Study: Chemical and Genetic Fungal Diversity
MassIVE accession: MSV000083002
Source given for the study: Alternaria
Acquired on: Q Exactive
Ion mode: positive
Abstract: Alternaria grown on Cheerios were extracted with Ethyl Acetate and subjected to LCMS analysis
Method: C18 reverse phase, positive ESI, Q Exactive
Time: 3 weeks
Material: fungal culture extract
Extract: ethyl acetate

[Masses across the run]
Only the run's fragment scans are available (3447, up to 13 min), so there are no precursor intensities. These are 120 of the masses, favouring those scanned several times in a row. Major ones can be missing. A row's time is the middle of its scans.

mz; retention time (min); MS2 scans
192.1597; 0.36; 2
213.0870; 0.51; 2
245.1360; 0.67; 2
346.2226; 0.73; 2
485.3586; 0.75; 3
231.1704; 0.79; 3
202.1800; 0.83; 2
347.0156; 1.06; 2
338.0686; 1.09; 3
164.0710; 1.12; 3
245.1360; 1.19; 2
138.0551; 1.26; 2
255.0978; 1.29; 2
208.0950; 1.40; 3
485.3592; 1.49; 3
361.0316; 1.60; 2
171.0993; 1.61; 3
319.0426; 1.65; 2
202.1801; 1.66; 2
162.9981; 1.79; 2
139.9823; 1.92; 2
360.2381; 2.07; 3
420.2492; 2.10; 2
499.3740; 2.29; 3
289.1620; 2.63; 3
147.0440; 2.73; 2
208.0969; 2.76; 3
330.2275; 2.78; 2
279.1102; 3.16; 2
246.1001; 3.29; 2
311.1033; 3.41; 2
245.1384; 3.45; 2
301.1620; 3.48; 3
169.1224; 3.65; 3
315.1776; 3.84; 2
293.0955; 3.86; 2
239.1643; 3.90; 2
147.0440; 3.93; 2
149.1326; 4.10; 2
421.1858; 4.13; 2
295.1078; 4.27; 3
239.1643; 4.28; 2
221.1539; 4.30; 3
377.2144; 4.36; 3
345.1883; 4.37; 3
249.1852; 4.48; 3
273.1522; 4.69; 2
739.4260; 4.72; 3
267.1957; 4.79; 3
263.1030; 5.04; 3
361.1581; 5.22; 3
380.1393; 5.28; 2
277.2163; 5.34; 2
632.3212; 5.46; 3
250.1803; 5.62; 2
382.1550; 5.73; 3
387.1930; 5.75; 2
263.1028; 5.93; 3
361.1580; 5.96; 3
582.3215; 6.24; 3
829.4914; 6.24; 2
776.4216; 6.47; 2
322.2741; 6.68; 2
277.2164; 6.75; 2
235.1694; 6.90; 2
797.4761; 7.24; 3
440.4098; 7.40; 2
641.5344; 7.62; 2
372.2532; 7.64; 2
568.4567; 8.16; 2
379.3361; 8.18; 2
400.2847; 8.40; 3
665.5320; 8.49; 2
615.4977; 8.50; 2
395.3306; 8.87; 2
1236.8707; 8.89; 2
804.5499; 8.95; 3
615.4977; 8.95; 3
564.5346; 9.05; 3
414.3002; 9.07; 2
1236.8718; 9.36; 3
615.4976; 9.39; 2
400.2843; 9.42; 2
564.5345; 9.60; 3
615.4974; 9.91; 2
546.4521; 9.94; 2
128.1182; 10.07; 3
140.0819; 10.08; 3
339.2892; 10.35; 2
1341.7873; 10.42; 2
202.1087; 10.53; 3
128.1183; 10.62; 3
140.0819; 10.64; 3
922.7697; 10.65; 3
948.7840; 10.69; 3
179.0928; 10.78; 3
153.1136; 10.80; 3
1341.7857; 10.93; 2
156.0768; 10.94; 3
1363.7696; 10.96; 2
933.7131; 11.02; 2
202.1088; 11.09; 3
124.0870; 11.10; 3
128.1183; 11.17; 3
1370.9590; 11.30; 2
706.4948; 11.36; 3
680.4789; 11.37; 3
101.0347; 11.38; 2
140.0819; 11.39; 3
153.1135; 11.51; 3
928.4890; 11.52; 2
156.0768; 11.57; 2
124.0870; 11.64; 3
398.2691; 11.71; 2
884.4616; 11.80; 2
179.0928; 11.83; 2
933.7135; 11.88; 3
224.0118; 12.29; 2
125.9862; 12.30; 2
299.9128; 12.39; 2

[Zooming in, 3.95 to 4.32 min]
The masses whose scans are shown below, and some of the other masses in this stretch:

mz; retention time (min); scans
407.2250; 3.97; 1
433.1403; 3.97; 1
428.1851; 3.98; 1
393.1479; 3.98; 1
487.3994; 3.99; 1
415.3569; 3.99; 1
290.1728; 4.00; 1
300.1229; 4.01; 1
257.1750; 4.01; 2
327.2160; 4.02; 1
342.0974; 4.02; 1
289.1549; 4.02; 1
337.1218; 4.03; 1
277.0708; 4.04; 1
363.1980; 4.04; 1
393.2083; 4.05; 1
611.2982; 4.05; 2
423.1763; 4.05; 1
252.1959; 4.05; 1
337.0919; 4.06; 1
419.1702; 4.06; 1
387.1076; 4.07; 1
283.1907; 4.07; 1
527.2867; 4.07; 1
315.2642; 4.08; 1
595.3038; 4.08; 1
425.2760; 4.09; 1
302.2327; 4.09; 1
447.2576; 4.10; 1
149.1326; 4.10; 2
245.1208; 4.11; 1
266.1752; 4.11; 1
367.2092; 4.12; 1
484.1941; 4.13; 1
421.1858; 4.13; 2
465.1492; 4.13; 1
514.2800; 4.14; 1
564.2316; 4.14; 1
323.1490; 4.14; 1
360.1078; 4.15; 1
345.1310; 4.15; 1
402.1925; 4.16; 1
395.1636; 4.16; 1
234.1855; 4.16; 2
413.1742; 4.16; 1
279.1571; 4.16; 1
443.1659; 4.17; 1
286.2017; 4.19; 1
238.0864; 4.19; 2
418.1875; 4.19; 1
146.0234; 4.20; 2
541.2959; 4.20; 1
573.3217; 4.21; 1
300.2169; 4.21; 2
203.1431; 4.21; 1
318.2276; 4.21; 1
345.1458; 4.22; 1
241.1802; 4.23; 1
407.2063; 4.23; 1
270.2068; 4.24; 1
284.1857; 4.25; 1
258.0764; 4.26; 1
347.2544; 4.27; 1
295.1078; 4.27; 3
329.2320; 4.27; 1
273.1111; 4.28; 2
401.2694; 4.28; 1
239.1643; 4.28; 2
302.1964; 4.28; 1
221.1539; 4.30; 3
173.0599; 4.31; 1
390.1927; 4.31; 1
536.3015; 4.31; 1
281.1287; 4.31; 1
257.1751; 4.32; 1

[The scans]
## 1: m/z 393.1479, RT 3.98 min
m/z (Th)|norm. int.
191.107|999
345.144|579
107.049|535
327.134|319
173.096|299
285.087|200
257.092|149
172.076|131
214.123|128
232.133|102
Ion C19H25N2O5S+, likely [M+H]+ of C19H24N2O5S; structure open. Likely class: Carboxylic acids and derivatives.
Fragment ions: m/z 345.144 C18H21N2O5+; m/z 327.134 C18H19N2O4+; m/z 285.087 C15H13N2O4+; m/z 257.092 C14H13N2O3+; m/z 232.133 C14H18NO2+; m/z 214.123 C14H16NO+; m/z 191.107 C12H15O2+; m/z 173.096 C12H13O+; m/z 172.076 C11H10NO+; m/z 107.049 C7H7O+

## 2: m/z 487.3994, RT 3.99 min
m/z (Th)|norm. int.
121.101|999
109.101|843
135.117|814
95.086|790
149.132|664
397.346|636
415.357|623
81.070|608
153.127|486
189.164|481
Ion C28H55O6+, likely [M+H]+ of C28H54O6; structure open. Likely class: Prenol lipids.
Fragment ions: m/z 415.357 C28H47O2+; m/z 397.346 C28H45O+; m/z 189.164 C14H21+; m/z 153.127 C10H17O+; m/z 149.132 C11H17+; m/z 135.117 C10H15+; m/z 121.101 C9H13+; m/z 109.101 C8H13+; m/z 95.086 C7H11+; m/z 81.070 C6H9+

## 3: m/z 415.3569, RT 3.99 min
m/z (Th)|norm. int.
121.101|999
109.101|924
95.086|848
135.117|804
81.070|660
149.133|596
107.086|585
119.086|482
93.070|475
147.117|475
Composition C28H47O2+; not identified further.
Fragment ions: m/z 149.133 C11H17+; m/z 147.117 C11H15+; m/z 135.117 C10H15+; m/z 121.101 C9H13+; m/z 119.086 C9H11+; m/z 109.101 C8H13+; m/z 107.086 C8H11+; m/z 95.086 C7H11+; m/z 93.070 C7H9+; m/z 81.070 C6H9+

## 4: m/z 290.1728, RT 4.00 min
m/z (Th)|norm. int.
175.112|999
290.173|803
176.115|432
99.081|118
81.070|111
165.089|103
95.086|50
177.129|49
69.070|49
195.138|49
Ion formula probably C15H25NNaO3+. This ion alone may not settle the call.
Fragment ions: m/z 290.173 C15H25NNaO3+ (precursor); m/z 195.138 C12H19O2+; m/z 175.112 C12H15O+; m/z 165.089 C8H14NaO2+; m/z 99.081 C6H11O+; m/z 95.086 C7H11+; m/z 81.070 C6H9+; m/z 69.070 C5H9+

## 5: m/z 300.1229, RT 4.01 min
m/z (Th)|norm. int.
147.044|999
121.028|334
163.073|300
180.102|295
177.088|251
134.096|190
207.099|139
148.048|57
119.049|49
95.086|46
Ion C17H18NO4+, likely [M+H]+ of C17H17NO4; structure open.
Fragment ions: m/z 180.102 C10H14NO2+; m/z 147.044 C9H7O2+; m/z 134.096 C9H12N+; m/z 121.028 C7H5O2+; m/z 119.049 C8H7O+; m/z 95.086 C7H11+

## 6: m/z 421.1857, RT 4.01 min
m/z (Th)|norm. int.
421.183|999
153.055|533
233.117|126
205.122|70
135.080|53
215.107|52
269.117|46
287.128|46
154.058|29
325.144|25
Low-mass fragments fit 153.055 C8H9O3+, 135.080 C9H11O+.

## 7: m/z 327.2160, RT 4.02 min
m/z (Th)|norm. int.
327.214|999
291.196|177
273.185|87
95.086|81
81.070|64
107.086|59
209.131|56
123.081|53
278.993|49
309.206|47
Precursor loses H2O to 309.206, 2 H2O to 291.196, 3 H2O to 273.185. Low-mass fragments fit 123.081 C8H11O+, 107.086 C8H11+, 95.086 C7H11+, 81.070 C6H9+.

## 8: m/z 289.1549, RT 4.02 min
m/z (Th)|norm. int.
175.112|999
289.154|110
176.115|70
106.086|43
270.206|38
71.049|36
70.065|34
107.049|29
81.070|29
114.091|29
Ion C16H21N2O3+, likely [M+H]+ of C16H20N2O3; structure open.
Fragment ions: m/z 289.154 C16H21N2O3+ (precursor); m/z 175.112 C12H15O+; m/z 106.086 C4H12NO2+

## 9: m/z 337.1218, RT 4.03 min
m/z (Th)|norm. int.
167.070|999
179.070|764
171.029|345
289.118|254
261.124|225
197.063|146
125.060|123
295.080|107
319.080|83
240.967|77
Precursor loses CH4S to 289.118. Low-mass fragments fit 167.070 C9H11O3+, 125.060 C7H9O2+.

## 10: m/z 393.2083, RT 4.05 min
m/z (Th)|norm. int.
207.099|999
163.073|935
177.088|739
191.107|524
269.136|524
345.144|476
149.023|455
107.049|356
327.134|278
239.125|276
Low-mass fragments fit 107.049 C7H7O+.

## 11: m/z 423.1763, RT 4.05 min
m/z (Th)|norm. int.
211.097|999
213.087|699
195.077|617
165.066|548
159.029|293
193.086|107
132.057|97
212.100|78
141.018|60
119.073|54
Ion C20H27N2O8+, likely [M+H]+ of C20H26N2O8; structure open.
Fragment ions: m/z 213.087 C9H13N2O4+; m/z 211.097 C11H15O4+; m/z 195.077 C9H11N2O3+; m/z 193.086 C11H13O3+; m/z 165.066 C8H9N2O2+; m/z 159.029 C6H7O5+; m/z 141.018 C6H5O4+

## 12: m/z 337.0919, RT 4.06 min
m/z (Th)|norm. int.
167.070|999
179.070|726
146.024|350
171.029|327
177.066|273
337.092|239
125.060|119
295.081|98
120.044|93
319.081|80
Tentatively peniphenone E, CC(=O)c1cc(C)c(O)c(CC2=C(O)C(CC(=O)O)OC2=O)c1O (C16H16O8, [M+H]+).
Fragment ions: m/z 337.092 C16H17O8+ (precursor); m/z 319.081 C16H15O7+; m/z 295.081 C14H15O7+; m/z 179.070 C10H11O3+; m/z 171.029 C7H7O5+; m/z 167.070 C9H11O3+; m/z 125.060 C7H9O2+
Structure candidates for C16H16O8 [M+H]+, most likely first: peniphenone E, CC(=O)c1cc(C)c(O)c(CC2=C(O)C(CC(=O)O)OC2=O)c1O, p=60%; not listed, p=40%

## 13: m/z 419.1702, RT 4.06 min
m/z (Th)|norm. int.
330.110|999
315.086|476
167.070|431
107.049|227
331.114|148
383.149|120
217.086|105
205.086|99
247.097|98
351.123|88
Tentatively syringaresinol, COc1cc(C2OCC3C(c4cc(OC)c(O)c(OC)c4)OCC23)cc(OC)c1O (C22H26O8, [M+H]+).
Fragment ions: m/z 383.149 C22H23O6+; m/z 351.123 C21H19O5+; m/z 330.110 C18H18O6+•; m/z 315.086 C17H15O6+; m/z 247.097 C14H15O4+; m/z 217.086 C13H13O3+; m/z 205.086 C12H13O3+; m/z 167.070 C9H11O3+; m/z 107.049 C7H7O+
Structure candidates for C22H26O8 [M+H]+, most likely first: syringaresinol, COc1cc(C2OCC3C(c4cc(OC)c(O)c(OC)c4)OCC23)cc(OC)c1O, p=66%; not listed, p=34%

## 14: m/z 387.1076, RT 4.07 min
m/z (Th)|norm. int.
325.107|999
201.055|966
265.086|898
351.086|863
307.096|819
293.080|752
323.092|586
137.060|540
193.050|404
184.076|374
Precursor loses 2 H2O to 351.086, CH2O2 + H2O to 323.092. Low-mass fragments fit 137.060 C8H9O2+.

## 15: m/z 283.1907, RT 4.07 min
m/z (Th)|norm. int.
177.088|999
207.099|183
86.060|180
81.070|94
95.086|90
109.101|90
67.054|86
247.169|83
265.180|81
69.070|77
Ion C16H27O4+, likely [M+H]+ of C16H26O4; structure open. Some main peaks are unassigned, so the spectrum may be mixed.

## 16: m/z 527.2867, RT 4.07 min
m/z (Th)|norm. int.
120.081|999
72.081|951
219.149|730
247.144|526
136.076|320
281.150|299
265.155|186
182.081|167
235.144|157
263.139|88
Tentatively Val-Phe-Val-Tyr, CC(C)C(N)C(=O)NC(Cc1ccccc1)C(=O)NC(C(=O)NC(Cc1ccc(O)cc1)C(=O)O)C(C)C or a related isomer (C28H38N4O6, [M+H]+).
Fragment ions: m/z 281.150 C14H21N2O4+; m/z 265.155 C14H21N2O3+; m/z 263.139 C14H19N2O3+; m/z 247.144 C14H19N2O2+; m/z 235.144 C13H19N2O2+; m/z 219.149 C13H19N2O+; m/z 182.081 C9H12NO3+; m/z 136.076 C8H10NO+; m/z 120.081 C8H10N+; m/z 72.081 C4H10N+

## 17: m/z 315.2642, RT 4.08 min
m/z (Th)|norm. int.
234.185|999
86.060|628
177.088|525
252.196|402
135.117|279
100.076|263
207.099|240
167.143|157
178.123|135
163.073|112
Ion formula probably C17H35N2O3+. This spectrum alone may not be enough to confirm it.
Fragment ions: m/z 252.196 C15H26NO2+; m/z 234.185 C15H24NO+; m/z 167.143 C11H19O+; m/z 135.117 C10H15+; m/z 100.076 C5H10NO+; m/z 86.060 C4H8NO+

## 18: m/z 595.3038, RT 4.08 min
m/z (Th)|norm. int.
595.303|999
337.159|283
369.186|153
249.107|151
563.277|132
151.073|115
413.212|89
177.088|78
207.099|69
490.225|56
Ion formula probably C36H44NaO6+. This ion alone may not settle the call.
Fragment ions: m/z 595.303 C36H44NaO6+ (precursor); m/z 563.277 C35H40NaO5+; m/z 413.212 C28H29O3+; m/z 369.186 C26H25O2+; m/z 337.159 C25H21O+; m/z 207.099 C10H16NaO3+; m/z 177.088 C9H14NaO2+; m/z 151.073 C7H12NaO2+

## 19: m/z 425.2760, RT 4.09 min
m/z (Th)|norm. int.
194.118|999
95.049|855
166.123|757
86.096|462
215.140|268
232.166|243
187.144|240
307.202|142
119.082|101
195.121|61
Ion C21H37N4O5+, likely [M+H]+ of C21H36N4O5; structure open. Likely class: Carboxylic acids and derivatives.
Fragment ions: m/z 307.202 C17H27N2O3+; m/z 232.166 C10H22N3O3+; m/z 215.140 C10H19N2O3+; m/z 194.118 C11H16NO2+; m/z 187.144 C9H19N2O2+; m/z 166.123 C10H16NO+; m/z 119.082 C4H11N2O2+; m/z 95.049 C6H7O+; m/z 86.096 C5H12N+

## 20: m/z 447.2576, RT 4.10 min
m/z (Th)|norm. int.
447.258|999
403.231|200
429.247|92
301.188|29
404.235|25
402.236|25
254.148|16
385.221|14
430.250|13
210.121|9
Elutes with scan 19, and the two masses fit one molecule, C21H36N4O5, as [M+H]+ there and [M+Na]+ here. The ion is then C21H36N4NaO5+.
Fragment ions: m/z 447.258 C21H36N4NaO5+ (precursor); m/z 429.247 C21H34N4NaO4+; m/z 403.231 C19H32N4NaO4+; m/z 402.236 C20H33N3NaO4+; m/z 385.221 C19H30N4NaO3+; m/z 301.188 C16H26N2NaO2+; m/z 254.148 C10H21N3NaO3+; m/z 210.121 C8H17N3NaO2+

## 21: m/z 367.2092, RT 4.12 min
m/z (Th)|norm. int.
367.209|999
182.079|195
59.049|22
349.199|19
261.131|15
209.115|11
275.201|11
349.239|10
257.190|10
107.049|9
Ion formula probably C18H32NaO6+.
Fragment ions: m/z 367.209 C18H32NaO6+ (precursor); m/z 349.199 C18H30NaO5+; m/z 275.201 C18H27O2+; m/z 261.131 C10H22NaO6+; m/z 209.115 C10H18NaO3+; m/z 107.049 C7H7O+; m/z 59.049 C3H7O+

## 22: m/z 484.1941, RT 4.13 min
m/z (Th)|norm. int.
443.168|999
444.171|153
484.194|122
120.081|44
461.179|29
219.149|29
Ion formula probably C24H31NNaO8+. This ion alone may not settle the call.
Fragment ions: m/z 484.194 C24H31NNaO8+ (precursor); m/z 443.168 C22H28NaO8+; m/z 120.081 C8H10N+

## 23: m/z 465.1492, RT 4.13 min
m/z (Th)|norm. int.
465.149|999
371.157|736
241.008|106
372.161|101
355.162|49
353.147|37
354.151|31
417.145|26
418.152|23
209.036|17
Tentatively Bilain B, CSC1C(=O)N(C)C(Cc2ccc(OCC(O)C(C)(C)O)cc2)(SC)C(=O)N1C or a related isomer (C20H30N2O5S2, [M+Na]+). Likely class: Carboxylic acids and derivatives.
Fragment ions: m/z 465.149 C20H30N2NaO5S2+ (precursor); m/z 371.157 C18H24N2NaO5+; m/z 355.162 C18H24N2NaO4+; m/z 354.151 C19H25NNaO2S+
Structure candidates for C20H30N2O5S2 [M+Na]+, most likely first: Bilain B, CSC1C(=O)N(C)C(Cc2ccc(OCC(O)C(C)(C)O)cc2)(SC)C(=O)N1C, p=24%; not listed, p=76%

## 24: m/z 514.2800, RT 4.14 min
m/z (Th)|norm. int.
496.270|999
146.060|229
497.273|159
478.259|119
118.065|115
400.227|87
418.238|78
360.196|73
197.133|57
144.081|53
Composition C29H40NO7+; not identified further.
Fragment ions: m/z 496.270 C29H38NO6+; m/z 478.259 C29H36NO5+; m/z 418.238 C27H32NO3+; m/z 400.227 C27H30NO2+; m/z 197.133 C15H17+; m/z 146.060 C9H8NO+; m/z 144.081 C10H10N+; m/z 118.065 C8H8N+

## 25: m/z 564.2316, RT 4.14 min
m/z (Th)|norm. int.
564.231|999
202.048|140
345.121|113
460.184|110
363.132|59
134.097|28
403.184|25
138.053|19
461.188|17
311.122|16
Ion C28H35N3NaO8+, likely [M+Na]+ of C28H35N3O8; structure open.
Fragment ions: m/z 564.231 C28H35N3NaO8+ (precursor); m/z 460.184 C24H27N3NaO5+; m/z 403.184 C19H28N2NaO6+; m/z 363.132 C19H20N2NaO4+; m/z 345.121 C19H18N2NaO3+; m/z 311.122 C12H20N2NaO6+; m/z 202.048 C9H9NNaO3+; m/z 138.053 C5H9NNaO2+; m/z 134.097 C9H12N+

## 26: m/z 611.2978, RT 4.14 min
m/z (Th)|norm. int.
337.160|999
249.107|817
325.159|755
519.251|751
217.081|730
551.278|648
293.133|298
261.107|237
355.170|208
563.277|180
Precursor loses C2H4O2 to 551.278.

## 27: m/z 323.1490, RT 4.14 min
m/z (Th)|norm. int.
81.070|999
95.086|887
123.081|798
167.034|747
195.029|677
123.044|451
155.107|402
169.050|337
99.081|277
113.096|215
Tentatively COC1CCCC(C)OC(=O)Cc2cc(O)cc(O)c2C(=O)C1 (C17H22O6, [M+H]+).
Fragment ions: m/z 195.029 C9H7O5+; m/z 169.050 C8H9O4+; m/z 167.034 C8H7O4+; m/z 155.107 C9H15O2+; m/z 123.081 C8H11O+; m/z 123.044 C7H7O2+; m/z 113.096 C7H13O+; m/z 99.081 C6H11O+; m/z 95.086 C7H11+; m/z 81.070 C6H9+
Structure candidates for C17H22O6 [M+H]+, most likely first: COC1CCCC(C)OC(=O)Cc2cc(O)cc(O)c2C(=O)C1, p=58%; COC1CCC(=O)c2c(O)cc(O)cc2CC(=O)OC(C)CC1, p=5%; not listed, p=37%

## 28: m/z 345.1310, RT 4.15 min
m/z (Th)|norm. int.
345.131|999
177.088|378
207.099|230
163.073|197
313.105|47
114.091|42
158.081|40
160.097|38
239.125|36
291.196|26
Comes out with scan 27, and the two masses fit one molecule, C17H22O6, as [M+H]+ there and [M+Na]+ here. That would make the ion C17H22NaO6+.
Fragment ions: m/z 345.131 C17H22NaO6+ (precursor); m/z 313.105 C16H18NaO5+; m/z 207.099 C10H16NaO3+; m/z 177.088 C9H14NaO2+; m/z 163.073 C8H12NaO2+

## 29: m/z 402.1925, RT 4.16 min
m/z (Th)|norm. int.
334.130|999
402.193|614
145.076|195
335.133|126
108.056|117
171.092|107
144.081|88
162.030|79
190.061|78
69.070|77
Ion C23H24N5O2+, likely [M+H]+ of C23H23N5O2; structure open.
Fragment ions: m/z 402.193 C23H24N5O2+ (precursor); m/z 334.130 C18H16N5O2+; m/z 190.061 C9H8N3O2+; m/z 171.092 C11H11N2+; m/z 162.030 C7H4N3O2+; m/z 145.076 C9H9N2+; m/z 144.081 C10H10N+; m/z 108.056 C5H6N3+; m/z 69.070 C5H9+
Structure candidates for C23H23N5O2 [M+H]+, most likely first: C=CC(C)(C)n1cnc(C=C2NC(=O)C3Cc4c([nH]c5ccccc45)CN3C2=O)c1 (in silico), p=6%; C=CC(C)(C)C12C=c3c(O)nc(=Cc4cnc[nH]4)c(=O)n3C1N(C)c1ccccc12 (in silico), p=5%; not listed, p=89%

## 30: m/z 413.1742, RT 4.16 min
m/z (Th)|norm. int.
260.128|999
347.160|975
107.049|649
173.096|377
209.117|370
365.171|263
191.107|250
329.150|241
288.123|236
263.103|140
Ion C19H29N2O6S+, likely [M+H]+ of C19H28N2O6S; structure open.
Fragment ions: m/z 365.171 C18H25N2O6+; m/z 347.160 C18H23N2O5+; m/z 329.150 C18H21N2O4+; m/z 288.123 C16H18NO4+; m/z 263.103 C13H15N2O4+; m/z 260.128 C15H18NO3+; m/z 209.117 C12H17O3+; m/z 191.107 C12H15O2+; m/z 173.096 C12H13O+; m/z 107.049 C7H7O+

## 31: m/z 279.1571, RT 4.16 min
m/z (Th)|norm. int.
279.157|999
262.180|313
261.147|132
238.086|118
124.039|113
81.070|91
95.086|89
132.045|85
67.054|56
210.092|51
Composition C14H24NaO4+; not identified further. This ion alone may not settle the call.

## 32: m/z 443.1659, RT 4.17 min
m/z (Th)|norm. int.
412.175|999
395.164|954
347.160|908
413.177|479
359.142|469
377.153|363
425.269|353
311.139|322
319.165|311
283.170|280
Elutes with scan 23, and together they fit one molecule, C20H30N2O5S2, as [M+Na]+ there and [M+H]+ here. Without that clue: Unassigned.

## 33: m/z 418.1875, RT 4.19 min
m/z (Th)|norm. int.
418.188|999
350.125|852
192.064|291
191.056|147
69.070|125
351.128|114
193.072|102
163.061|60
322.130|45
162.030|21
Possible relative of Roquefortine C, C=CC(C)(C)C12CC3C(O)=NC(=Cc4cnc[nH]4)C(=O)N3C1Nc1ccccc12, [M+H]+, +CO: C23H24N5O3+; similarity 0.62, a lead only. Precursor loses C5H8 to 350.125. Low-mass fragments fit 69.070 C5H9+.

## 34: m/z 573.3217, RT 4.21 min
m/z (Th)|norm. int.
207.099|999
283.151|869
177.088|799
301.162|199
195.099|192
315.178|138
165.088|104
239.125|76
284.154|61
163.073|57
Ion formula probably C36H45O6+. This ion alone may not settle the call. Some main peaks are unassigned, so the spectrum may be mixed.

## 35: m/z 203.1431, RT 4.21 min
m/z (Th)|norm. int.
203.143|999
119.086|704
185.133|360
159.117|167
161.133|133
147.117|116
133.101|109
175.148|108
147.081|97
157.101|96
Composition C14H19O+; not identified further.
Fragment ions: m/z 203.143 C14H19O+ (precursor); m/z 185.133 C14H17+; m/z 175.148 C13H19+; m/z 161.133 C12H17+; m/z 159.117 C12H15+; m/z 157.101 C12H13+; m/z 147.117 C11H15+; m/z 147.081 C10H11O+; m/z 133.101 C10H13+; m/z 119.086 C9H11+

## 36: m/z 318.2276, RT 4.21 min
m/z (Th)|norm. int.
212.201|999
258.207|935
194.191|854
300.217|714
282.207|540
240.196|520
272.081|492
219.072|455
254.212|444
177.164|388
Ion C16H32NO5+, likely [M+H]+ of C16H31NO5; structure open.
Fragment ions: m/z 300.217 C16H30NO4+; m/z 282.207 C16H28NO3+; m/z 258.207 C14H28NO3+; m/z 254.212 C15H28NO2+; m/z 240.196 C14H26NO2+; m/z 212.201 C13H26NO+; m/z 194.191 C13H24N+; m/z 177.164 C13H21+

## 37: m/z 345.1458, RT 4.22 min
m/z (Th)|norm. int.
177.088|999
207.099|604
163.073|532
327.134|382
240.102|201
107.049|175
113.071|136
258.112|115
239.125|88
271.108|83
Ranked ion formulas (unconfirmed): C13H26N2NaO5S+, score 0.08. Low-mass fragments fit 113.071 C5H9N2O+, 107.049 C7H7O+.

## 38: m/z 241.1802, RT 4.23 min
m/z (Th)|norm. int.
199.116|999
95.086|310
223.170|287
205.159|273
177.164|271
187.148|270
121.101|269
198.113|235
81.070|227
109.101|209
Composition C14H25O3+; not identified further.
Fragment ions: m/z 223.170 C14H23O2+; m/z 205.159 C14H21O+; m/z 187.148 C14H19+; m/z 177.164 C13H21+; m/z 121.101 C9H13+; m/z 109.101 C8H13+; m/z 95.086 C7H11+; m/z 81.070 C6H9+

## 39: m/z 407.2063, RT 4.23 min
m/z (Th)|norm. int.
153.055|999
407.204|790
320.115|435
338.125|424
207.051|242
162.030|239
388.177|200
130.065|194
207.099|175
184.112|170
Low-mass fragments fit 153.055 C8H9O3+, 130.065 C9H8N+. Commonly read as 130.065 (indole methylene), though other structures fit.

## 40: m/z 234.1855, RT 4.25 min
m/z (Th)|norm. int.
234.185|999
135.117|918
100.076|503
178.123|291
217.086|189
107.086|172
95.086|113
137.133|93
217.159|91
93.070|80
Ion C15H24NO+, likely [M+H]+ of C15H23NO; structure open.
Fragment ions: m/z 234.185 C15H24NO+ (precursor); m/z 217.159 C15H21O+; m/z 178.123 C11H16NO+; m/z 137.133 C10H17+; m/z 135.117 C10H15+; m/z 107.086 C8H11+; m/z 100.076 C5H10NO+; m/z 95.086 C7H11+; m/z 93.070 C7H9+

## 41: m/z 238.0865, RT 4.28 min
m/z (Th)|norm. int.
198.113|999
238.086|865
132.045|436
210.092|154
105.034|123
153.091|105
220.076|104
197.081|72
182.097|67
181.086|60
Precursor loses H2O to 220.076, CO to 210.092.

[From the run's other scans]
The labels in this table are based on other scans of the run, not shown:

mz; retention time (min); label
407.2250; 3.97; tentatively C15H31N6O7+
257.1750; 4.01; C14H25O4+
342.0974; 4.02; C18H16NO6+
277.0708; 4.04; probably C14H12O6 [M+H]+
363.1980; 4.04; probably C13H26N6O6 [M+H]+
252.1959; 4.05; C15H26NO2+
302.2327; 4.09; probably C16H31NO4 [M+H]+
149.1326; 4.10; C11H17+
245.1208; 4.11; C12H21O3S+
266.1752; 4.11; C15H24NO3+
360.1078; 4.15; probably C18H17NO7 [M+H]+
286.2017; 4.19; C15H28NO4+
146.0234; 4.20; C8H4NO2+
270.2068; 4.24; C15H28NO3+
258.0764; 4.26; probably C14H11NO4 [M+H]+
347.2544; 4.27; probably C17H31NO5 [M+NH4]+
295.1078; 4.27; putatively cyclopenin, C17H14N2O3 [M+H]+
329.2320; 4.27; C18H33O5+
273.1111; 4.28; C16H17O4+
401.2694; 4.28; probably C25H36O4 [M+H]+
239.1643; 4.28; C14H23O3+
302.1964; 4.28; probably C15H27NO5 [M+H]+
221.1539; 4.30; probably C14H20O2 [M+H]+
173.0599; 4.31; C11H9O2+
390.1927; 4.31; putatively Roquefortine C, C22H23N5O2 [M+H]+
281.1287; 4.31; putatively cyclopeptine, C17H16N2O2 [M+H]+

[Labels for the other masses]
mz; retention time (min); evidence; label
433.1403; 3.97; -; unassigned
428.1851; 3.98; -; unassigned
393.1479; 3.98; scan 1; probably C19H24N2O5S [M+H]+
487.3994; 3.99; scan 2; probably C28H54O6 [M+H]+
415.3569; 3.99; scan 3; C28H47O2+
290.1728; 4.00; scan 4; tentatively C15H25NNaO3+
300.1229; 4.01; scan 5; probably C17H17NO4 [M+H]+
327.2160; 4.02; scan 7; unassigned
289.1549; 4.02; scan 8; probably C16H20N2O3 [M+H]+
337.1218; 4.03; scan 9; unassigned
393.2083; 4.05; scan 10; unassigned
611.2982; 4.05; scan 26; unassigned
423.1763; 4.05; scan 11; probably C20H26N2O8 [M+H]+
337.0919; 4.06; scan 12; tentatively peniphenone E, C16H16O8 [M+H]+
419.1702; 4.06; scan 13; tentatively syringaresinol, C22H26O8 [M+H]+
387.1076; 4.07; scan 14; unassigned
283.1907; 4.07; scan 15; probably C16H26O4 [M+H]+ (the spectrum may be mixed)
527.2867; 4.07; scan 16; tentatively Val-Phe-Val-Tyr or an isomer, C28H38N4O6 [M+H]+
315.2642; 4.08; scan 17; tentatively C17H35N2O3+
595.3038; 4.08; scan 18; tentatively C36H44NaO6+
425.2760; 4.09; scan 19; probably C21H36N4O5 [M+H]+
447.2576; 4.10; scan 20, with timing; probably [M+Na]+ of the molecule that gives 425.2760 (C21H36N4O5)
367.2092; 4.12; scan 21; tentatively C18H32NaO6+
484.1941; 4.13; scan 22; tentatively C24H31NNaO8+
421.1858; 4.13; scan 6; unassigned
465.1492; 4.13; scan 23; tentatively Bilain B or an isomer, C20H30N2O5S2 [M+Na]+
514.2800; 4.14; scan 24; C29H40NO7+
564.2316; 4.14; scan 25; probably C28H35N3O8 [M+Na]+
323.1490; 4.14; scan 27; tentatively COC1CCCC(C)OC(=O)Cc2cc(O)cc(O)c2C(=O)C1, C17H22O6 [M+H]+
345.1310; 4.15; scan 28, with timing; probably [M+Na]+ of the molecule that gives 323.1490 (tentatively COC1CCCC(C)OC(=O)Cc2cc(O)cc(O)c2C(=O)C1)
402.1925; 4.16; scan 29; probably C23H23N5O2 [M+H]+
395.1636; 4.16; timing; probably [M+H-H2O]+ of the molecule that gives 413.1742 (C19H28N2O6S)
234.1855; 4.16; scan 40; probably C15H23NO [M+H]+
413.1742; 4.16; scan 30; probably C19H28N2O6S [M+H]+
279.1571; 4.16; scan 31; probably C14H24NaO4+
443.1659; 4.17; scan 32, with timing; probably [M+H]+ of the molecule that gives 465.1492 (tentatively Bilain B or an isomer)
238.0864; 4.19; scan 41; unassigned
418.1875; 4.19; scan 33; unassigned
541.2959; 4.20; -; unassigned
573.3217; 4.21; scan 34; tentatively C36H45O6+ (the spectrum may be mixed)
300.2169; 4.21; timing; probably [M+H-H2O]+ of the molecule that gives 318.2276 (C16H31NO5)
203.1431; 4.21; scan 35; C14H19O+
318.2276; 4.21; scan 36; probably C16H31NO5 [M+H]+
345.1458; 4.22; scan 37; unassigned
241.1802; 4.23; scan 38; C14H25O3+
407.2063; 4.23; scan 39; unassigned
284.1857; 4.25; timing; probably [M+H-H2O]+ of the molecule that gives 302.1964 (C15H27NO5)
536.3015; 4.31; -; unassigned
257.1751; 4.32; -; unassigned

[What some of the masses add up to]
- At 4.09 min, 2 masses probably come from one molecule, C21H36N4O5: 425.2760 [M+H]+ and 447.2576 [M+Na]+.
- At 4.13 min, 2 masses probably come from one molecule, tentatively Bilain B or an isomer (C20H30N2O5S2): 465.1492 [M+Na]+ and 443.1659 [M+H]+.
- At 4.14 min, 2 masses probably come from one molecule, tentatively COC1CCCC(C)OC(=O)Cc2cc(O)cc(O)c2C(=O)C1 (C17H22O6): 323.1490 [M+H]+ and 345.1310 [M+Na]+.
- At 4.16 min, 2 masses probably come from one molecule, C19H28N2O6S: 413.1742 [M+H]+ and 395.1636 [M+H-H2O]+.
- At 4.21 min, 2 masses probably come from one molecule, C16H31NO5: 318.2276 [M+H]+ and 300.2169 [M+H-H2O]+.
- At 4.28 min, 2 masses probably come from one molecule, C15H27NO5: 302.1964 [M+H]+ and 284.1857 [M+H-H2O]+.